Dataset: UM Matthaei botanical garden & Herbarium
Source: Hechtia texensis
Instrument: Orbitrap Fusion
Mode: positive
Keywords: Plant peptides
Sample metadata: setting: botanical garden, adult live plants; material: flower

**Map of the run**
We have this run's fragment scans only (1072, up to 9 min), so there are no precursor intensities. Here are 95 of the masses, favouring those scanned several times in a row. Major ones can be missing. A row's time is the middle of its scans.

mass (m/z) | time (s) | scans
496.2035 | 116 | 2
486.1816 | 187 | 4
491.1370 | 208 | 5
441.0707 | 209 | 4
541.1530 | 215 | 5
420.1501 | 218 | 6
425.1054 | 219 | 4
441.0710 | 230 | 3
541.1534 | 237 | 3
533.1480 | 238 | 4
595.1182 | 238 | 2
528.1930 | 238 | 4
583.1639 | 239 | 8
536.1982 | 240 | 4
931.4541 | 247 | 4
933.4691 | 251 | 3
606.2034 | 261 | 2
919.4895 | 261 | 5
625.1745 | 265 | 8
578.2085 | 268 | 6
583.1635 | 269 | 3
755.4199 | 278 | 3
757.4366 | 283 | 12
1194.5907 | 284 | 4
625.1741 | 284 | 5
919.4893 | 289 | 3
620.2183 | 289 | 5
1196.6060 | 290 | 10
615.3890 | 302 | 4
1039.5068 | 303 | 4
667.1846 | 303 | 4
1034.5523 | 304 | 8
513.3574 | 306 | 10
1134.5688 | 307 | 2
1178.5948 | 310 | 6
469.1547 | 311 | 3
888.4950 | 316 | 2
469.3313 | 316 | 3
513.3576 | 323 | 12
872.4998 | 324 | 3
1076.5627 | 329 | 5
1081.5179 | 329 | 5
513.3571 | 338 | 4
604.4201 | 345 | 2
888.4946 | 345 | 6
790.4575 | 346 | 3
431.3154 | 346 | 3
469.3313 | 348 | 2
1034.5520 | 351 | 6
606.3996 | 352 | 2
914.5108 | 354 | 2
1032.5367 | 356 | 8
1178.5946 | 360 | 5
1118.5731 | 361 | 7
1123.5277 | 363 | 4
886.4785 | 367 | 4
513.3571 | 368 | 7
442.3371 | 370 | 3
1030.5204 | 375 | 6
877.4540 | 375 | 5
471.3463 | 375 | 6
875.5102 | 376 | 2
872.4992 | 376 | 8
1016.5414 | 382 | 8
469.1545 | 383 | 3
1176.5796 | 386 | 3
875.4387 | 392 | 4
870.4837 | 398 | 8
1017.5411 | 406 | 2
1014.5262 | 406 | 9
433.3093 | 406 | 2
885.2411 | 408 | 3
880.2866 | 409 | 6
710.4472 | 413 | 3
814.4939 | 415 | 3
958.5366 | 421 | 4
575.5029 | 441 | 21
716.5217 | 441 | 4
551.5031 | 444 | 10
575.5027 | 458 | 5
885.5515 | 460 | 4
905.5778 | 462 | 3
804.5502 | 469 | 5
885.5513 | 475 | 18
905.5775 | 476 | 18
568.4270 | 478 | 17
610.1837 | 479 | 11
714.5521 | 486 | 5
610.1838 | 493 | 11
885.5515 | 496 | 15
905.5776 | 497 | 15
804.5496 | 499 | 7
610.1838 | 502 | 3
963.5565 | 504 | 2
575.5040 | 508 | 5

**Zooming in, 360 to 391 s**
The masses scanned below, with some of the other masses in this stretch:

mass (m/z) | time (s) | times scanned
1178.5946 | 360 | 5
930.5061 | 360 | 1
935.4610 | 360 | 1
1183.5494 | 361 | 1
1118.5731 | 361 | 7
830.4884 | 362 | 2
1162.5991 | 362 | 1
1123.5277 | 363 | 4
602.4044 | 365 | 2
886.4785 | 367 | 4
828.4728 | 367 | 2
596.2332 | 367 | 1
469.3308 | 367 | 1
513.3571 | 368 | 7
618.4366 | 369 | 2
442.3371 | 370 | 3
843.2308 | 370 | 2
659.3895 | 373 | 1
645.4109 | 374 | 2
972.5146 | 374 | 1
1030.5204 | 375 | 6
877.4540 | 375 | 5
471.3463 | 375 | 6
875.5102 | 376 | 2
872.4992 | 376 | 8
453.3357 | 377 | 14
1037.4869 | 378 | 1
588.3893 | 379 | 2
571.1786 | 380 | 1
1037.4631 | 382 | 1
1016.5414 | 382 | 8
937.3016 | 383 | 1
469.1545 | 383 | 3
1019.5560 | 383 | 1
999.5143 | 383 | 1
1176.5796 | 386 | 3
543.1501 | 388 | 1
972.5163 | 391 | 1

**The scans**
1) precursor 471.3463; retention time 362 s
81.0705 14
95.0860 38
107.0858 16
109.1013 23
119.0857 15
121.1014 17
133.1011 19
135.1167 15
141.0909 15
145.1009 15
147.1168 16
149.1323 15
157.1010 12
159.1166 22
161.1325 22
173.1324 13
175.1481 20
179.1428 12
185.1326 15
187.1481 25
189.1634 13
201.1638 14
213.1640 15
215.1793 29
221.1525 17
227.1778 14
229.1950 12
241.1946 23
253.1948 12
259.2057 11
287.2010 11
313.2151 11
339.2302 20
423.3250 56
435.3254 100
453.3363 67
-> C30H47O4+; most likely C30H46O4 as [M+H]+. No structure assigned. Class: Prenol lipids.
Assigned peaks:
- m/z 453.3363 C30H45O3+
- m/z 435.3254 C30H43O2+
- m/z 423.3250 C29H43O2+
- m/z 313.2151 C21H29O2+
- m/z 287.2010 C19H27O2+
- m/z 259.2057 C18H27O+
- m/z 253.1948 C19H25+
- m/z 241.1946 C18H25+
- m/z 229.1950 C17H25+
- m/z 215.1793 C16H23+
- m/z 213.1640 C16H21+
- m/z 201.1638 C15H21+
- m/z 189.1634 C14H21+
- m/z 187.1481 C14H19+
- m/z 185.1326 C14H17+
- m/z 179.1428 C12H19O+
- m/z 175.1481 C13H19+
- m/z 173.1324 C13H17+
- m/z 161.1325 C12H17+
- m/z 159.1166 C12H15+
- m/z 157.1010 C12H13+
- m/z 149.1323 C11H17+
- m/z 147.1168 C11H15+
- m/z 145.1009 C11H13+
- m/z 141.0909 C8H13O2+
- m/z 135.1167 C10H15+
- m/z 133.1011 C10H13+
- m/z 121.1014 C9H13+
- m/z 119.0857 C9H11+
- m/z 109.1013 C8H13+
- m/z 107.0858 C8H11+
- m/z 95.0860 C7H11+
- m/z 81.0705 C6H9+

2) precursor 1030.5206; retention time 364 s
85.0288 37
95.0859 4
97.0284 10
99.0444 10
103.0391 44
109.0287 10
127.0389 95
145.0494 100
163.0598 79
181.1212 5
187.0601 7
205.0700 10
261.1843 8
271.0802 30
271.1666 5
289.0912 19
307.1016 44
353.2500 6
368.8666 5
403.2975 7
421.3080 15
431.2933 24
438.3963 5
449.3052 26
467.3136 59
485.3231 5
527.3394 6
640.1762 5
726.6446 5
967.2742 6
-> C50H80NO21+; most likely C50H76O21 as [M+NH4]+. No structure assigned.
Assigned peaks:
- m/z 485.3231 C37H41+
- m/z 467.3136 C30H43O4+
- m/z 449.3052 C30H41O3+
- m/z 438.3963 C27H52NO3+
- m/z 431.2933 C30H39O2+
- m/z 307.1016 C12H19O9+
- m/z 289.0912 C12H17O8+
- m/z 271.0802 C12H15O7+
- m/z 261.1843 C17H25O2+
- m/z 205.0700 C8H13O6+
- m/z 187.0601 C8H11O5+
- m/z 163.0598 C6H11O5+
- m/z 145.0494 C6H9O4+
- m/z 109.0287 C6H5O2+
- m/z 103.0391 C4H7O3+
- m/z 99.0444 C5H7O2+
- m/z 97.0284 C5H5O2+
- m/z 95.0859 C7H11+
- m/z 85.0288 C4H5O2+

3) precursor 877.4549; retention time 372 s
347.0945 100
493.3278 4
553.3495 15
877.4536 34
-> C44H70NaO16+; most likely C44H70O16 as [M+Na]+. No structure assigned.
Ranked candidates for C44H70O16 [M+Na]+:
- CC(=O)OC1CC2(C)C(CCC3(C)C2C=CC2C4C(O)C(C)(C)CCC4(C(=O)OC4OC(COC5OC(CO)C(O)C(O)C5O)C(O)C(O)C4O)CCC23C)C(C)(C)C1O, p=0.11
- other, p=0.89
Assigned peaks:
- m/z 877.4536 C44H70NaO16+ (precursor)
- m/z 553.3495 C32H50NaO6+
- m/z 493.3278 C30H46NaO4+
- m/z 347.0945 C12H20NaO10+

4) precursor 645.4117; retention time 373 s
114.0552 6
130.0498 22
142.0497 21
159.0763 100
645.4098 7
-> Low-mass fragments fit 159.0763 C6H11N2O3+, 142.0497 C6H8NO3+, 130.0498 C5H8NO3+, 114.0552 C5H8NO2+. Formula candidates: C36H57N2O8+ 0.30.

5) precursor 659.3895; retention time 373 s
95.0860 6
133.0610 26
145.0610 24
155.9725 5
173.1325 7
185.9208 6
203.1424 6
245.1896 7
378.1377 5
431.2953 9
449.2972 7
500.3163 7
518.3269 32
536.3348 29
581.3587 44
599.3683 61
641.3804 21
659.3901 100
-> Mass differences fit H2O to 641.3804, C2H4O2 to 599.3683. Low-mass fragments fit 173.1325 C13H17+, 145.0610 C5H9N2O3+, 95.0860 C7H11+. Formula candidates: C36H55N2O9+ 0.39.

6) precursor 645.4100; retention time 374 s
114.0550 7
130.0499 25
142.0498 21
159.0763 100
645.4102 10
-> Low-mass fragments fit 159.0763 C6H11N2O3+, 142.0498 C6H8NO3+, 130.0499 C5H8NO3+, 114.0550 C5H8NO2+. Formula candidates: C36H57N2O8+ 0.20.

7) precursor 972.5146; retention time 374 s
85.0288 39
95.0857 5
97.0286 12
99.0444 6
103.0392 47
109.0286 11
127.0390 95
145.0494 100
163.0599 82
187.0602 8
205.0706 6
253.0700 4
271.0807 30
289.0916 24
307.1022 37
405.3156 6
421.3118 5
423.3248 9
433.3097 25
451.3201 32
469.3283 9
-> C48H78NO19+; most likely C48H74O19 as [M+NH4]+. No structure assigned.
Assigned peaks:
- m/z 451.3201 C30H43O3+
- m/z 433.3097 C30H41O2+
- m/z 423.3248 C29H43O2+
- m/z 421.3118 C29H41O2+
- m/z 405.3156 C29H41O+
- m/z 307.1022 C12H19O9+
- m/z 289.0916 C12H17O8+
- m/z 271.0807 C12H15O7+
- m/z 253.0700 C12H13O6+
- m/z 205.0706 C8H13O6+
- m/z 187.0602 C8H11O5+
- m/z 163.0599 C6H11O5+
- m/z 145.0494 C6H9O4+
- m/z 109.0286 C6H5O2+
- m/z 103.0392 C4H7O3+
- m/z 99.0444 C5H7O2+
- m/z 97.0286 C5H5O2+
- m/z 95.0857 C7H11+
- m/z 85.0288 C4H5O2+

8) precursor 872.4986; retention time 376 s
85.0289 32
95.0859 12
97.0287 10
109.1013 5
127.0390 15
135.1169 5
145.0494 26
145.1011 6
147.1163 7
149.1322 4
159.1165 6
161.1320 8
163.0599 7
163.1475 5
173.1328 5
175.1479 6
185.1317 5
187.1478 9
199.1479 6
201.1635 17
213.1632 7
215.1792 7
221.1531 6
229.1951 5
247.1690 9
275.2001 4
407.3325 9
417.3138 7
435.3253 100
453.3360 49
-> Elutes with scan 3, and together they fit one molecule, C44H70O16, as [M+Na]+ there and [M+NH4]+ here. That would make the ion C44H74NO16+.
Assigned peaks:
- m/z 453.3360 C30H45O3+
- m/z 435.3253 C30H43O2+
- m/z 417.3138 C30H41O+
- m/z 407.3325 C29H43O+
- m/z 275.2001 C18H27O2+
- m/z 247.1690 C16H23O2+
- m/z 229.1951 C17H25+
- m/z 221.1531 C14H21O2+
- m/z 215.1792 C16H23+
- m/z 213.1632 C16H21+
- m/z 201.1635 C15H21+
- m/z 199.1479 C15H19+
- m/z 187.1478 C14H19+
- m/z 175.1479 C13H19+
- m/z 173.1328 C13H17+
- m/z 163.1475 C12H19+
- m/z 163.0599 C6H11O5+
- m/z 161.1320 C12H17+
- m/z 159.1165 C12H15+
- m/z 149.1322 C11H17+
- m/z 147.1163 C11H15+
- m/z 145.1011 C11H13+
- m/z 145.0494 C6H9O4+
- m/z 135.1169 C10H15+
- m/z 109.1013 C8H13+
- m/z 97.0287 C5H5O2+
- m/z 95.0859 C7H11+
- m/z 85.0289 C4H5O2+

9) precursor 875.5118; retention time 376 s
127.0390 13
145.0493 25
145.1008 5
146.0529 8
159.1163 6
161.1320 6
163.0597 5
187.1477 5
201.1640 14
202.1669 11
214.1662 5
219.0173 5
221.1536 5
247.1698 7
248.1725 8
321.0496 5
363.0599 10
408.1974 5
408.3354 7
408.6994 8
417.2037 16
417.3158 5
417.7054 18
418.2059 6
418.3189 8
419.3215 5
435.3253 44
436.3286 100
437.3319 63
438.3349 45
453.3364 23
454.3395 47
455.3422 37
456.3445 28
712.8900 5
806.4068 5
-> Low-mass fragments fit 161.1320 C12H17+, 159.1163 C12H15+.

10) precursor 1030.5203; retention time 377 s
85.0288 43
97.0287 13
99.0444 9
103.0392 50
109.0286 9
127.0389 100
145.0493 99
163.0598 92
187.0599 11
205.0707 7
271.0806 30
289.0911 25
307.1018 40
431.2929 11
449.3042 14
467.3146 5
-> C50H80NO21+; most likely C50H76O21 as [M+NH4]+. No structure assigned.
Assigned peaks:
- m/z 467.3146 C30H43O4+
- m/z 449.3042 C30H41O3+
- m/z 431.2929 C30H39O2+
- m/z 307.1018 C12H19O9+
- m/z 289.0911 C12H17O8+
- m/z 271.0806 C12H15O7+
- m/z 205.0707 C8H13O6+
- m/z 187.0599 C8H11O5+
- m/z 163.0598 C6H11O5+
- m/z 145.0493 C6H9O4+
- m/z 109.0286 C6H5O2+
- m/z 103.0392 C4H7O3+
- m/z 99.0444 C5H7O2+
- m/z 97.0287 C5H5O2+
- m/z 85.0288 C4H5O2+

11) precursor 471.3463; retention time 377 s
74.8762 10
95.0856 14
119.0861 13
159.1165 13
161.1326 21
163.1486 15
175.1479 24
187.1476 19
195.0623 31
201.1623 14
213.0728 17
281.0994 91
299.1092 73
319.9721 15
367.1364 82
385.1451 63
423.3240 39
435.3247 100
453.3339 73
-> Ion formula C30H47O4+; adduct and structure open.

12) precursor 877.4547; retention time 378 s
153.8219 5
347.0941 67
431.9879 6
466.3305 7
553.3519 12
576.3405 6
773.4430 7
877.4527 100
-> Best ion formula, uncertain: C44H70NaO16+.
Ranked candidates for C44H70O16 [M+Na]+:
- CC(=O)OC1CC2(C)C(CCC3(C)C2C=CC2C4C(O)C(C)(C)CCC4(C(=O)OC4OC(COC5OC(CO)C(O)C(O)C5O)C(O)C(O)C4O)CCC23C)C(C)(C)C1O, p=0.20
- CC(=O)OC1CC2(C)C(CCC3(C)C2CC=C2C4C(O)C(C)(C)CCC4(C(=O)OC4OC(COC5OC(CO)C(O)C(O)C5O)C(O)C(O)C4O)CCC23C)C(C)(C)C1O, p=0.08
- other, p=0.72
Assigned peaks:
- m/z 877.4527 C44H70NaO16+ (precursor)
- m/z 773.4430 C41H66NaO12+
- m/z 347.0941 C12H20NaO10+

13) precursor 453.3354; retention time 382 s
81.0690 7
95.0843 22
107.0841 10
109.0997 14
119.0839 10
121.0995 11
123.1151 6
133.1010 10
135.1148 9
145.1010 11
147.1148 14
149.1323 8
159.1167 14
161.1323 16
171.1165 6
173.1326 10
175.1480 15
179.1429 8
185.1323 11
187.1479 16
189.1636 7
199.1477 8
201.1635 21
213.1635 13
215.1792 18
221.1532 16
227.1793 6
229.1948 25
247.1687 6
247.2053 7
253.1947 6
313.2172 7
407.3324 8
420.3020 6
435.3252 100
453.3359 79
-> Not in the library, but it fragments like Betulonic acid (C=C(C)C1CCC2(C(=O)O)CCC3(C)C(CCC4C5(C)CCC(=O)C(C)(C)C5CCC43C)C12) offset by -2.0157 = -H2. Ion C30H45O3+, neutral C30H44O3. The link is tentative.
Assigned peaks:
- m/z 453.3359 C30H45O3+ (precursor)
- m/z 435.3252 C30H43O2+
- m/z 407.3324 C29H43O+
- m/z 253.1947 C19H25+
- m/z 215.1792 C16H23+
- m/z 213.1635 C16H21+
- m/z 201.1635 C15H21+
- m/z 199.1477 C15H19+
- m/z 189.1636 C14H21+
- m/z 187.1479 C14H19+
- m/z 185.1323 C14H17+
- m/z 175.1480 C13H19+
- m/z 173.1326 C13H17+
- m/z 171.1165 C13H15+
- m/z 161.1323 C12H17+
- m/z 159.1167 C12H15+
- m/z 149.1323 C11H17+
- m/z 145.1010 C11H13+
- m/z 133.1010 C10H13+
- m/z 81.0690 C6H9+

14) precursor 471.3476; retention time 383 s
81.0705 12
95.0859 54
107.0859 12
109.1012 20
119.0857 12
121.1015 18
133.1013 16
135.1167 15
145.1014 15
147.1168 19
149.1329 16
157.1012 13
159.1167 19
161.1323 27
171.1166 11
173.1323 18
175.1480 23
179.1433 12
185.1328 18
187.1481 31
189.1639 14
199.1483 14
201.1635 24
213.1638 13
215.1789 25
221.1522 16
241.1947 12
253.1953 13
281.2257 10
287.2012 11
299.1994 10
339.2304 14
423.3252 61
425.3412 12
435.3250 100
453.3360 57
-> C30H47O4+; most likely C30H46O4 as [M+H]+. No structure assigned. Class: Prenol lipids.
Assigned peaks:
- m/z 453.3360 C30H45O3+
- m/z 435.3250 C30H43O2+
- m/z 425.3412 C29H45O2+
- m/z 423.3252 C29H43O2+
- m/z 339.2304 C23H31O2+
- m/z 299.1994 C20H27O2+
- m/z 287.2012 C19H27O2+
- m/z 281.2257 C21H29+
- m/z 253.1953 C19H25+
- m/z 241.1947 C18H25+
- m/z 215.1789 C16H23+
- m/z 213.1638 C16H21+
- m/z 201.1635 C15H21+
- m/z 199.1483 C15H19+
- m/z 189.1639 C14H21+
- m/z 187.1481 C14H19+
- m/z 185.1328 C14H17+
- m/z 179.1433 C12H19O+
- m/z 175.1480 C13H19+
- m/z 173.1323 C13H17+
- m/z 171.1166 C13H15+
- m/z 161.1323 C12H17+
- m/z 159.1167 C12H15+
- m/z 157.1012 C12H13+
- m/z 149.1329 C11H17+
- m/z 147.1168 C11H15+
- m/z 145.1014 C11H13+
- m/z 135.1167 C10H15+
- m/z 133.1013 C10H13+
- m/z 121.1015 C9H13+
- m/z 119.0857 C9H11+
- m/z 109.1012 C8H13+
- m/z 107.0859 C8H11+
- m/z 95.0859 C7H11+
- m/z 81.0705 C6H9+

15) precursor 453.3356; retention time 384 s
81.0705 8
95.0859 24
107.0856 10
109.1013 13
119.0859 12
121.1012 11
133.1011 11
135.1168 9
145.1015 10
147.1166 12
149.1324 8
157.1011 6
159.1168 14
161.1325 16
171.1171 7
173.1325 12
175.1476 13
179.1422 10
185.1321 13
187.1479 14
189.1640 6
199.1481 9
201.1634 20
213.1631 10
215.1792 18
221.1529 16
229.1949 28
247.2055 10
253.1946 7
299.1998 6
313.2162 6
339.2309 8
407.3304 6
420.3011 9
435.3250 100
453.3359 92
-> Level 3: related to the [M+H-H2O]+ ion of Maslinic acid, CC1(C)CCC2(C(=O)O)CCC3(C)C(=CCC4C5(C)CC(O)C(O)C(C)(C)C5CCC43C)C2C1, with -H2 (-2.0157 Da). Ion formula C30H45O3+. The scaffold is a hypothesis.
Assigned peaks:
- m/z 453.3359 C30H45O3+ (precursor)
- m/z 435.3250 C30H43O2+
- m/z 407.3304 C29H43O+
- m/z 313.2162 C21H29O2+
- m/z 299.1998 C20H27O2+
- m/z 253.1946 C19H25+
- m/z 229.1949 C17H25+
- m/z 215.1792 C16H23+
- m/z 213.1631 C16H21+
- m/z 201.1634 C15H21+
- m/z 199.1481 C15H19+
- m/z 189.1640 C14H21+
- m/z 187.1479 C14H19+
- m/z 185.1321 C14H17+
- m/z 175.1476 C13H19+
- m/z 173.1325 C13H17+
- m/z 171.1171 C13H15+
- m/z 161.1325 C12H17+
- m/z 159.1168 C12H15+
- m/z 157.1011 C12H13+
- m/z 149.1324 C11H17+
- m/z 147.1166 C11H15+
- m/z 145.1015 C11H13+
- m/z 135.1168 C10H15+
- m/z 133.1011 C10H13+
- m/z 121.1012 C9H13+
- m/z 119.0859 C9H11+
- m/z 109.1013 C8H13+
- m/z 107.0856 C8H11+
- m/z 95.0859 C7H11+
- m/z 81.0705 C6H9+

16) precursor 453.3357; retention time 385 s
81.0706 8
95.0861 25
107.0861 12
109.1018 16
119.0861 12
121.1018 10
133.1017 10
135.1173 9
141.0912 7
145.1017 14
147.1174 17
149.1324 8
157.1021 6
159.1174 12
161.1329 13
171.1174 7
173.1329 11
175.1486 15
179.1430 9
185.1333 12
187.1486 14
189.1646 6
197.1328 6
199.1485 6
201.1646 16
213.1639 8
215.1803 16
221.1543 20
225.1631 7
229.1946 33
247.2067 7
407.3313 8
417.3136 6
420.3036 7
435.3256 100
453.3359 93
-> Ion formula C30H45O3+; adduct and structure open.
Assigned peaks:
- m/z 453.3359 C30H45O3+ (precursor)
- m/z 435.3256 C30H43O2+
- m/z 417.3136 C30H41O+
- m/z 407.3313 C29H43O+
- m/z 247.2067 C17H27O+
- m/z 229.1946 C17H25+
- m/z 225.1631 C17H21+
- m/z 221.1543 C14H21O2+
- m/z 215.1803 C16H23+
- m/z 213.1639 C16H21+
- m/z 201.1646 C15H21+
- m/z 199.1485 C15H19+
- m/z 197.1328 C15H17+
- m/z 189.1646 C14H21+
- m/z 187.1486 C14H19+
- m/z 185.1333 C14H17+
- m/z 179.1430 C12H19O+
- m/z 175.1486 C13H19+
- m/z 173.1329 C13H17+
- m/z 171.1174 C13H15+
- m/z 161.1329 C12H17+
- m/z 159.1174 C12H15+
- m/z 157.1021 C12H13+
- m/z 149.1324 C11H17+
- m/z 147.1174 C11H15+
- m/z 145.1017 C11H13+
- m/z 141.0912 C8H13O2+
- m/z 135.1173 C10H15+
- m/z 133.1017 C10H13+
- m/z 121.1018 C9H13+
- m/z 119.0861 C9H11+
- m/z 109.1018 C8H13+
- m/z 107.0861 C8H11+
- m/z 95.0861 C7H11+
- m/z 81.0706 C6H9+

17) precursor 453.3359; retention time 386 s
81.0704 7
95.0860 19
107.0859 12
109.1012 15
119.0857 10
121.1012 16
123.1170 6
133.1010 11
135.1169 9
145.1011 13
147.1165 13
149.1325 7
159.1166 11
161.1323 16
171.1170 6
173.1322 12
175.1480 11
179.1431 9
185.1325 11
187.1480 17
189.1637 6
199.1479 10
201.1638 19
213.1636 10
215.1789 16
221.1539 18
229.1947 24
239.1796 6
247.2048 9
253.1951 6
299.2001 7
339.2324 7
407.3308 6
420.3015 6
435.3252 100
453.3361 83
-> Level 3: related to the [M+H-H2O]+ ion of Maslinic acid, CC1(C)CCC2(C(=O)O)CCC3(C)C(=CCC4C5(C)CC(O)C(O)C(C)(C)C5CCC43C)C2C1, with -H2 (-2.0157 Da). Ion formula C30H45O3+. The link is tentative.
Assigned peaks:
- m/z 453.3361 C30H45O3+ (precursor)
- m/z 435.3252 C30H43O2+
- m/z 407.3308 C29H43O+
- m/z 299.2001 C20H27O2+
- m/z 253.1951 C19H25+
- m/z 239.1796 C18H23+
- m/z 229.1947 C17H25+
- m/z 215.1789 C16H23+
- m/z 213.1636 C16H21+
- m/z 201.1638 C15H21+
- m/z 199.1479 C15H19+
- m/z 189.1637 C14H21+
- m/z 187.1480 C14H19+
- m/z 185.1325 C14H17+
- m/z 175.1480 C13H19+
- m/z 173.1322 C13H17+
- m/z 171.1170 C13H15+
- m/z 161.1323 C12H17+
- m/z 159.1166 C12H15+
- m/z 149.1325 C11H17+
- m/z 147.1165 C11H15+
- m/z 145.1011 C11H13+
- m/z 135.1169 C10H15+
- m/z 133.1010 C10H13+
- m/z 123.1170 C9H15+
- m/z 121.1012 C9H13+
- m/z 119.0857 C9H11+
- m/z 109.1012 C8H13+
- m/z 107.0859 C8H11+
- m/z 95.0860 C7H11+
- m/z 81.0704 C6H9+

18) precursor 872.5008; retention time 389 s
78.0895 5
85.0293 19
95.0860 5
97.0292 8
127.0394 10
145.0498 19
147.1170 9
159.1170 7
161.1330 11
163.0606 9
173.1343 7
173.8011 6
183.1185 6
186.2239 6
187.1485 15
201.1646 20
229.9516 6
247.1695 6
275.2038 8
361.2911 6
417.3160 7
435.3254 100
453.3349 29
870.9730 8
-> This mass peaks at the same time as that of scan 3, and the two masses fit one molecule, C44H70O16, as [M+Na]+ there and [M+NH4]+ here. That would make the ion C44H74NO16+.
Assigned peaks:
- m/z 453.3349 C30H45O3+
- m/z 435.3254 C30H43O2+
- m/z 417.3160 C30H41O+
- m/z 361.2911 C27H37+
- m/z 247.1695 C16H23O2+
- m/z 201.1646 C15H21+
- m/z 187.1485 C14H19+
- m/z 163.0606 C6H11O5+
- m/z 161.1330 C12H17+
- m/z 159.1170 C12H15+
- m/z 147.1170 C11H15+
- m/z 145.0498 C6H9O4+
- m/z 97.0292 C5H5O2+
- m/z 95.0860 C7H11+
- m/z 85.0293 C4H5O2+

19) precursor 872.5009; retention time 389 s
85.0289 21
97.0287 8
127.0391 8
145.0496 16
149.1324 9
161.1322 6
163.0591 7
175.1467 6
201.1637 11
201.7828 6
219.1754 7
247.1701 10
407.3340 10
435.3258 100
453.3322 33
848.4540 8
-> This mass peaks at the same time as that of scan 3, and the two masses fit one molecule, C44H70O16, as [M+Na]+ there and [M+NH4]+ here. The ion is then C44H74NO16+.
Assigned peaks:
- m/z 435.3258 C30H43O2+
- m/z 247.1701 C16H23O2+
- m/z 219.1754 C15H23O+
- m/z 201.1637 C15H21+
- m/z 161.1322 C12H17+
- m/z 149.1324 C11H17+
- m/z 145.0496 C6H9O4+
- m/z 97.0287 C5H5O2+
- m/z 85.0289 C4H5O2+

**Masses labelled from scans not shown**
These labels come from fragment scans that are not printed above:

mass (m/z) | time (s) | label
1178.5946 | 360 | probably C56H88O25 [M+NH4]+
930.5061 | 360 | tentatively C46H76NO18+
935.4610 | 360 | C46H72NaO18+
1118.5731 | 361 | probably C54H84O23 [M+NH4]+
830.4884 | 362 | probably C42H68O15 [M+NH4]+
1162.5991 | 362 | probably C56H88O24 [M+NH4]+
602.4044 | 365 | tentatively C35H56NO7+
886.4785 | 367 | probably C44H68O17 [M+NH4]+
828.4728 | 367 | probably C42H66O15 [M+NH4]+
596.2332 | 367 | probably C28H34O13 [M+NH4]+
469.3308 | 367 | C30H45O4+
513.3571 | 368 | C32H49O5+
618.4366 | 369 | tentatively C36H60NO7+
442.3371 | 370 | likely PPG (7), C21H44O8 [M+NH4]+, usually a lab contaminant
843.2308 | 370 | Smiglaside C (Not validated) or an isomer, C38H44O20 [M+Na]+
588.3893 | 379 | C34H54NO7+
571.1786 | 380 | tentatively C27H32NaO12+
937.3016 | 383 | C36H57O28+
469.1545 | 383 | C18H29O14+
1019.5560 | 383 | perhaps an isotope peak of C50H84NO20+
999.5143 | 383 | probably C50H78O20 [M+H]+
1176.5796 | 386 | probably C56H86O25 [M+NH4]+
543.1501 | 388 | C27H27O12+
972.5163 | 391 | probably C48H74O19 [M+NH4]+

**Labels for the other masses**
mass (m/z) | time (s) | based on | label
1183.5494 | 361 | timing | probably [M+Na]+ of the molecule that gives 1178.5946 (C56H88O25)
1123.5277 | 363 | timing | probably [M+Na]+ of the molecule that gives 1118.5731 (C54H84O23)
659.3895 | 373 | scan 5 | not assigned
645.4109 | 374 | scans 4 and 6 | not assigned
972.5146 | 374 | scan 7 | probably C48H74O19 [M+NH4]+
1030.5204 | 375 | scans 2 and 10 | probably C50H76O21 [M+NH4]+
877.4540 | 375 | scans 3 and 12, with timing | probably [M+Na]+ of the molecule that gives 872.4992 (C44H70O16)
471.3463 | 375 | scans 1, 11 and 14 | probably C30H46O4 [M+H]+
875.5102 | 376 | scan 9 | not assigned
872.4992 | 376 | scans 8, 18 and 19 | probably C44H70O16 [M+NH4]+
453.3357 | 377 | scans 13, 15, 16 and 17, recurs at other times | C30H45O3+ (perhaps background, or a peak's tail)
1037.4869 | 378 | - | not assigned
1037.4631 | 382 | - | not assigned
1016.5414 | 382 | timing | probably [M+NH4]+ of the molecule that gives 999.5143 (C50H78O20)

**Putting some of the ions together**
- At 360 s, 2 masses probably come from one molecule, C56H88O25: 1178.5946 [M+NH4]+ and 1183.5494 [M+Na]+.
- At 361 s, 2 masses probably come from one molecule, C54H84O23: 1118.5731 [M+NH4]+ and 1123.5277 [M+Na]+.
- At 376 s, 2 masses probably come from one molecule, C44H70O16: 872.4992 [M+NH4]+ and 877.4540 [M+Na]+.
- At 383 s, 2 masses probably come from one molecule, C50H78O20: 999.5143 [M+H]+ and 1016.5414 [M+NH4]+.